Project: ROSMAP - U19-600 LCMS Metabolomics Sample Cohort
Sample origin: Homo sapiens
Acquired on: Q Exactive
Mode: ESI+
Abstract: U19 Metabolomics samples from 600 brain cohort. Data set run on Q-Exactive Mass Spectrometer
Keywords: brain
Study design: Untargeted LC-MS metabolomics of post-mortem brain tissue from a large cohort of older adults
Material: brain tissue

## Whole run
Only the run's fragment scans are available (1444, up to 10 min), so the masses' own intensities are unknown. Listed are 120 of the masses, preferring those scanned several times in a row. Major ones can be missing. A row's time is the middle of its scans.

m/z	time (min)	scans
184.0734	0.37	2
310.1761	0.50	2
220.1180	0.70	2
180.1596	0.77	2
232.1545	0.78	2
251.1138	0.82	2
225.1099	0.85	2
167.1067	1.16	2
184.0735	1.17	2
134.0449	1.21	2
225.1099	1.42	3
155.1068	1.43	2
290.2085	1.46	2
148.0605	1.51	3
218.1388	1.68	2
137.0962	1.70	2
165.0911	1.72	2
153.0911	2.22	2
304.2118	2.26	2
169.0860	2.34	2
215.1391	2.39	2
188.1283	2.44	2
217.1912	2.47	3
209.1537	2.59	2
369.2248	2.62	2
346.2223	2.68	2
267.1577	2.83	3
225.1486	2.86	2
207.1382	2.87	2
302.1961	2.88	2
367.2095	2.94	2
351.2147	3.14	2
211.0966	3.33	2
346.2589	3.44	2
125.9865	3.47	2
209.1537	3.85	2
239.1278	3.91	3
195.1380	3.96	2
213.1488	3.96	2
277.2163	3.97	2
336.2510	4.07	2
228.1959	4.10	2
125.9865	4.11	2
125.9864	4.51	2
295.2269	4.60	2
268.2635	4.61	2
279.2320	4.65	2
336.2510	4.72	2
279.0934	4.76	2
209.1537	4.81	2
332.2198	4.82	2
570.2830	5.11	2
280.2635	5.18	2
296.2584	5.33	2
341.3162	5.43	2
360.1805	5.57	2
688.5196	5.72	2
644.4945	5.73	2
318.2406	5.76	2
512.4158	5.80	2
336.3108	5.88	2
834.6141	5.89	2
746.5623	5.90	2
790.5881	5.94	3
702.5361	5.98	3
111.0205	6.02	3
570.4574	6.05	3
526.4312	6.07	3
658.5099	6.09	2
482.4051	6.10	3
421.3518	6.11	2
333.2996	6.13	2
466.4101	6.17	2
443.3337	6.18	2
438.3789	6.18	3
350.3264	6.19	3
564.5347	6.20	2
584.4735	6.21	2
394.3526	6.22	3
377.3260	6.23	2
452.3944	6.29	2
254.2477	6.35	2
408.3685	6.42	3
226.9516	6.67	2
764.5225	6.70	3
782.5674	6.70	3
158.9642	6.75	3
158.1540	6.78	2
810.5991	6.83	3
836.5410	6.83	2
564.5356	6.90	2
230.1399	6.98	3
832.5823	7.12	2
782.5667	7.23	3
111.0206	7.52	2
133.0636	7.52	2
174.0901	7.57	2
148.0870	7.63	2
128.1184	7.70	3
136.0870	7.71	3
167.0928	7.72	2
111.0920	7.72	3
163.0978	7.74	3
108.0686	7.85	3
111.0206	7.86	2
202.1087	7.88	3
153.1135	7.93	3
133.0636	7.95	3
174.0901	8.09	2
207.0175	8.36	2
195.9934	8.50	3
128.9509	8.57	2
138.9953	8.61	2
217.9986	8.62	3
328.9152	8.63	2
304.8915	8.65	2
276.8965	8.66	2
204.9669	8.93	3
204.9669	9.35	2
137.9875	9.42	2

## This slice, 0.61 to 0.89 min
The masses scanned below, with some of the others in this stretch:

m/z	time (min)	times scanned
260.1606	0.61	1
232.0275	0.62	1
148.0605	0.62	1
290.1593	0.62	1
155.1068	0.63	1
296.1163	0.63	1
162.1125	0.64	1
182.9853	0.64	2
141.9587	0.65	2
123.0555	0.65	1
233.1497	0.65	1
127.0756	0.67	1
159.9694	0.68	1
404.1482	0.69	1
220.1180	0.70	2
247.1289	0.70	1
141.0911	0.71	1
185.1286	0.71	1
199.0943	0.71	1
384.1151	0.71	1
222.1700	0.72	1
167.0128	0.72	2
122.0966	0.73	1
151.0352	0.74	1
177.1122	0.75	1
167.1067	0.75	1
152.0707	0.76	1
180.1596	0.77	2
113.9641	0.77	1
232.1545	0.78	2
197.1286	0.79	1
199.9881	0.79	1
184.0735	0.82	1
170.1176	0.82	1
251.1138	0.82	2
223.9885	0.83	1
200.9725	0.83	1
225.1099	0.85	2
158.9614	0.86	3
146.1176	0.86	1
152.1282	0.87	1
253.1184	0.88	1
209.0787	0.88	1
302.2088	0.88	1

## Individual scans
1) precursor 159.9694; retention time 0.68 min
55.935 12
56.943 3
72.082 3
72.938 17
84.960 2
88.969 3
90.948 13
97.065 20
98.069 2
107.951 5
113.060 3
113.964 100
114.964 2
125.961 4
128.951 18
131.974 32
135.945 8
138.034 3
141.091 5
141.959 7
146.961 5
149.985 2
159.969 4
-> Likely inorganic or metal-containing ion.

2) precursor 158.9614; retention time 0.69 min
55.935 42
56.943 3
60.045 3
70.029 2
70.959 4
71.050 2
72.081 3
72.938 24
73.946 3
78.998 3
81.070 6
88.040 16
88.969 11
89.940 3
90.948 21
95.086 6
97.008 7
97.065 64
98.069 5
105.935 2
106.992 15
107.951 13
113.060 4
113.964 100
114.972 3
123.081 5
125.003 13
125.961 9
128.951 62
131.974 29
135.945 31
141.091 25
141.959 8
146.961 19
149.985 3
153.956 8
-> Likely salt cluster ion.

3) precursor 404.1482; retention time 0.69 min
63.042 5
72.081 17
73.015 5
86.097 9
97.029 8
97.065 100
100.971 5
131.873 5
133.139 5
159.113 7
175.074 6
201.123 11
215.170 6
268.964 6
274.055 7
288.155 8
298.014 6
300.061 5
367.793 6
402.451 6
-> Small ions: 159.113 C7H15N2O2+, 97.065 C6H9O+, 97.029 C5H5O2+, 86.097 C5H12N+. No confident formula. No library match.

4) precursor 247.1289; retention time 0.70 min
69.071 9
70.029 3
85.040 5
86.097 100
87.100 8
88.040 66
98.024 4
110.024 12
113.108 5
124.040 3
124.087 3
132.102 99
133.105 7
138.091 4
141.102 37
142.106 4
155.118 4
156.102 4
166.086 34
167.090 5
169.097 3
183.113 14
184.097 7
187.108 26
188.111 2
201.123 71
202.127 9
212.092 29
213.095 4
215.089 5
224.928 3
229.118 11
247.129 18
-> Likely formula C10H18N2O5 ([M+H]+, ion C10H19N2O5+). Class: Carboxylic acids and derivatives.
Annotated peaks:
m/z 247.129 C10H19N2O5+ (precursor)
m/z 229.118 C10H17N2O4+ loss of H2O
m/z 212.092 C10H14NO4+ loss of H2O + NH3
m/z 201.123 C9H17N2O3+ loss of CH2O2
m/z 187.108 C8H15N2O3+ loss of C2H4O2
m/z 184.097 C9H14NO3+ loss of CH5NO2
m/z 183.113 C9H15N2O2+ loss of CH2O2 + H2O
m/z 166.086 C9H12NO2+
m/z 156.102 C8H14NO2+ loss of C2H5NO3
m/z 141.102 C7H13N2O+
m/z 138.091 C8H12NO+
m/z 132.102 C6H14NO2+
m/z 113.108 C6H13N2+
m/z 110.024 C5H4NO2+
m/z 98.024 C4H4NO2+
m/z 88.040 C3H6NO2+
m/z 86.097 C5H12N+
m/z 85.040 C3H5N2O+
m/z 69.071 C5H9+

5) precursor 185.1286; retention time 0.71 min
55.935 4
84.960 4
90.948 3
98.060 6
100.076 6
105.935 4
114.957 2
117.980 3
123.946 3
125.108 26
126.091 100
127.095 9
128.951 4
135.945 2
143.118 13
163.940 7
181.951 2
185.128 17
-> [M+H]+ of C9H16N2O2; best candidate, uncertain: N-[3-(2-oxopyrrolidin-1-yl)propyl]acetamide, CC(=O)NCCCN1CCCC1=O.
Annotated peaks:
m/z 185.128 C9H17N2O2+ (precursor)
m/z 143.118 C7H15N2O+ loss of C2H2O
m/z 126.091 C7H12NO+ loss of C2H5NO
m/z 125.108 C7H13N2+ loss of C2H4O2
m/z 100.076 C5H10NO+ loss of C4H7NO
m/z 98.060 C5H8NO+ loss of C4H9NO
Possible structures for C9H16N2O2 [M+H]+ (probability):
51% N-[3-(2-oxopyrrolidin-1-yl)propyl]acetamide, CC(=O)NCCCN1CCCC1=O
49% something else

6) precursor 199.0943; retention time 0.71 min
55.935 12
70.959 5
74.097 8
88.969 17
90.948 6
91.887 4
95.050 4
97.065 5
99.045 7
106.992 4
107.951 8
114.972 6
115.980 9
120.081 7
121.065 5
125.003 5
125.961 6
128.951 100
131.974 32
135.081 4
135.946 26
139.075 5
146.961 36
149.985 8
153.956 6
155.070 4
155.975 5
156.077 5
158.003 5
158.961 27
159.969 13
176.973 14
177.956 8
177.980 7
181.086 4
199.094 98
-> Composition C8H16NaO4+; not identified further. This ion alone may not settle the call. Some main peaks are unassigned, so the spectrum may be mixed.

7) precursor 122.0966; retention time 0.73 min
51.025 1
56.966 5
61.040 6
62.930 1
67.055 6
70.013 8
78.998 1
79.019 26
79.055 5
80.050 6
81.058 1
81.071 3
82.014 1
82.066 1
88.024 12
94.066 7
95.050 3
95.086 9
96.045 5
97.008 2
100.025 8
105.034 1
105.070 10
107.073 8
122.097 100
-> Tentative composition C8H12N+. A better scan would help confirm this.

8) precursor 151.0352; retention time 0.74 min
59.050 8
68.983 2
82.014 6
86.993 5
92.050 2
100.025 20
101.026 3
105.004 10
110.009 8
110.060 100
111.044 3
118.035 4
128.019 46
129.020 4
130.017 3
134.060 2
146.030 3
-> Reads as magnesium adduct ion (MgC5H7N2O2+). A better scan would help confirm this.

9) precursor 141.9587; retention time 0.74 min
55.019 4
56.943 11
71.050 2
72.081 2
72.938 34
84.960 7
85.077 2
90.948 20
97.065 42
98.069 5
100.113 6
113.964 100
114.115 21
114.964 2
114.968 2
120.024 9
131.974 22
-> Likely inorganic or metal-containing ion.

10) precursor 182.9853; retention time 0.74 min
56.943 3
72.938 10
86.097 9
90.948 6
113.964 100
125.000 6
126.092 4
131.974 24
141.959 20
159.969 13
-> Likely inorganic or metal-containing ion.

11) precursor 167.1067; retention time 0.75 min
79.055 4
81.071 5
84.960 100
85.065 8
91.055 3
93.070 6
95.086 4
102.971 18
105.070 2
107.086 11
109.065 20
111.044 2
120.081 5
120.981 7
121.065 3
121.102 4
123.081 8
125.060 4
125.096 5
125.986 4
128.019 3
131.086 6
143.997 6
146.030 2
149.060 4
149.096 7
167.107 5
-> Likely formula C10H14O2 ([M+H]+, ion C10H15O2+). Some main peaks are unassigned, so the spectrum may be mixed.

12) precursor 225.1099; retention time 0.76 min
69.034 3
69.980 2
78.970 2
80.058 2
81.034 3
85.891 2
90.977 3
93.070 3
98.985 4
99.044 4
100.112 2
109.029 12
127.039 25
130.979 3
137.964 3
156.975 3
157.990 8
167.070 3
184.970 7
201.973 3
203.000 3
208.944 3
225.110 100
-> Likely formula C10H18O4 ([M+Na]+, ion C10H18NaO4+). This ion alone may not settle the call.
Annotated peaks:
m/z 225.110 C10H18NaO4+ (precursor)
m/z 127.039 C6H7O3+
m/z 109.029 C6H5O2+
m/z 99.044 C5H7O2+
m/z 93.070 C7H9+
m/z 81.034 C5H5O+
m/z 69.034 C4H5O+

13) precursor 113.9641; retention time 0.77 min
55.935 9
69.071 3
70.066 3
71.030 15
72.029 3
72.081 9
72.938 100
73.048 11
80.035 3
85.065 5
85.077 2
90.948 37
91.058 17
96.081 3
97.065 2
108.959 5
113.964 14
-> Reads as iron adduct ion (FeC2H4NO+).

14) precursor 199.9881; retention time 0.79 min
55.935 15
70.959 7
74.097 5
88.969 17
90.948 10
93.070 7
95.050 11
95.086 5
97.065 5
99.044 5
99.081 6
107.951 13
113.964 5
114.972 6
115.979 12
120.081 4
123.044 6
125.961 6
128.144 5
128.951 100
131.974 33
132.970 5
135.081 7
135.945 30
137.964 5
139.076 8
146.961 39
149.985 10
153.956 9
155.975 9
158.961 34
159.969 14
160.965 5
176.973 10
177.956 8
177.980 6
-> Likely inorganic or metal-containing ion.

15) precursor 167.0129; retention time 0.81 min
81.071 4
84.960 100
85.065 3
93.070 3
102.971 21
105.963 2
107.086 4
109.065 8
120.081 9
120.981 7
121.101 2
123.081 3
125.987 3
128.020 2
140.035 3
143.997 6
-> Reads as calcium adduct ion (CaC5H7N2O2+).

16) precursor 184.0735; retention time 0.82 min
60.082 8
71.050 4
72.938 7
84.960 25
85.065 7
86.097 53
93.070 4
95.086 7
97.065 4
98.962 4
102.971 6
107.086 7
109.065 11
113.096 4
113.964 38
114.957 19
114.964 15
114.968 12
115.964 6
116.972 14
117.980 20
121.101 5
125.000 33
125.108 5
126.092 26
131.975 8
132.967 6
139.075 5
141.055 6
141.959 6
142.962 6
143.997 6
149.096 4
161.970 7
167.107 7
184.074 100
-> Composition C5H15NO4P+; not identified further. A better scan would help confirm this.

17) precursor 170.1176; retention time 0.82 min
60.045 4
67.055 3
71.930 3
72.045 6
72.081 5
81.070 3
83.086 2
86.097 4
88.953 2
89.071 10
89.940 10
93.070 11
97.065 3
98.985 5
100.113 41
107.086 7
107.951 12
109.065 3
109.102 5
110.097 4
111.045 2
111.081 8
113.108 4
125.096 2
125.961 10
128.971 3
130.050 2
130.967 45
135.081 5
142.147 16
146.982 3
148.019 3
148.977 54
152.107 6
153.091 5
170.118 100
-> Tentative composition C9H16NO2+.

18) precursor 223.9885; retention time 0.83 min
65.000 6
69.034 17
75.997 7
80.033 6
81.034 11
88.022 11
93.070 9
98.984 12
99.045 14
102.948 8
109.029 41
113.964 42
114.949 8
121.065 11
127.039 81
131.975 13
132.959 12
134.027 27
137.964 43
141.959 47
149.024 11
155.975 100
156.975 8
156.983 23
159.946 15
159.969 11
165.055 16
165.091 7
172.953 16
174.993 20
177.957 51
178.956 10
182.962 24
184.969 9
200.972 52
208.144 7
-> Likely inorganic or metal-containing ion. A better scan would help confirm this.

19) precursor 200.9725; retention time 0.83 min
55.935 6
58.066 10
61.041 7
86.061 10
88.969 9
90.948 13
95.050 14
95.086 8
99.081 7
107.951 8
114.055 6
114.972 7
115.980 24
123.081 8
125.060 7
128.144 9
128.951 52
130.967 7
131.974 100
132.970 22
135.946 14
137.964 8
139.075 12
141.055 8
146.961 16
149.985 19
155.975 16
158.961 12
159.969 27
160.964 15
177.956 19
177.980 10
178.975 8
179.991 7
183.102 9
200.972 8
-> Reads as iron adduct ion (FeC5H7NO4+).

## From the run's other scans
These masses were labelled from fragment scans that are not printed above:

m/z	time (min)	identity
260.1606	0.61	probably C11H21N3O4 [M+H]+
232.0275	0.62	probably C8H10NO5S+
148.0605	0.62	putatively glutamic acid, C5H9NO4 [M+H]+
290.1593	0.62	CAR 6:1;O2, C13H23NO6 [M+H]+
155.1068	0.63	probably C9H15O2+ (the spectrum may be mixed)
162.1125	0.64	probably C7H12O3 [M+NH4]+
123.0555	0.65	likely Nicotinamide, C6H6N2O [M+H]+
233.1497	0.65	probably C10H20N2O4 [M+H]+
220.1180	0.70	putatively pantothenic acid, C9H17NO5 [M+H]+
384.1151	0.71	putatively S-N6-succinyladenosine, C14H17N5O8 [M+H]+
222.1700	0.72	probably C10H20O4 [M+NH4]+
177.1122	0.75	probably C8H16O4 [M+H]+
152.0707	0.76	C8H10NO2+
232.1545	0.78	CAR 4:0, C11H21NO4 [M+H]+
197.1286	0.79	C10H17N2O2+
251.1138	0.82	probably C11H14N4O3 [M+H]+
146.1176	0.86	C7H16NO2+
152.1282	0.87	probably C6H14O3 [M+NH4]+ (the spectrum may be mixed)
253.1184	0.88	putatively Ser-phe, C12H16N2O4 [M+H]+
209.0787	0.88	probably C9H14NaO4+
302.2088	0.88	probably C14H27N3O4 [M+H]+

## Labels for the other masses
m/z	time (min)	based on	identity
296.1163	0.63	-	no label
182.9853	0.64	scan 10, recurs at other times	probably an inorganic or metal-containing ion (perhaps background, or a peak's tail)
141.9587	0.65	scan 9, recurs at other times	probably an inorganic or metal-containing ion (perhaps background, or a peak's tail)
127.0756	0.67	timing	probably [M+H-H2O]+ of the molecule that gives 162.1125 (C7H12O3)
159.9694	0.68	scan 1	probably an inorganic or metal-containing ion
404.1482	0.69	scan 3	no label
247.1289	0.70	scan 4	probably C10H18N2O5 [M+H]+
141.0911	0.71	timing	probably [M+H-2H2O]+ of the molecule that gives 177.1122 (C8H16O4)
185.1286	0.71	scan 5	tentatively N-[3-(2-oxopyrrolidin-1-yl)propyl]acetamide, C9H16N2O2 [M+H]+
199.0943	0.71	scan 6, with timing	probably [M+Na]+ of the molecule that gives 177.1122 (C8H16O4)
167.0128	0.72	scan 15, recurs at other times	probably a calcium adduct ion (perhaps background, or a peak's tail)
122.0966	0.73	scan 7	tentatively C8H12N+
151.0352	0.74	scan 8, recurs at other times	probably a magnesium adduct ion (perhaps background, or a peak's tail)
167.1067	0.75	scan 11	probably C10H14O2 [M+H]+ (the spectrum may be mixed)
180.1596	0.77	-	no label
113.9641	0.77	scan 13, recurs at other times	probably an iron adduct ion (perhaps background, or a peak's tail)
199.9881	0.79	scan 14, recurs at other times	probably an inorganic or metal-containing ion (perhaps background, or a peak's tail)
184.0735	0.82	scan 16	probably C5H15NO4P+
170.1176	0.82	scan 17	tentatively C9H16NO2+
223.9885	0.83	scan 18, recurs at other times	probably an inorganic or metal-containing ion (perhaps background, or a peak's tail)
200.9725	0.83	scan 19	probably an iron adduct ion
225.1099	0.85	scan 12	probably C10H18O4 [M+Na]+
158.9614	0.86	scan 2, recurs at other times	probably a salt cluster ion (perhaps background, or a peak's tail)

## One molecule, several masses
- At 0.64 min, 2 masses probably come from one molecule, C7H12O3: 162.1125 [M+NH4]+ and 127.0756 [M+H-H2O]+.
- At 0.75 min, 3 masses probably come from one molecule, C8H16O4: 177.1122 [M+H]+, 199.0943 [M+Na]+ and 141.0911 [M+H-2H2O]+.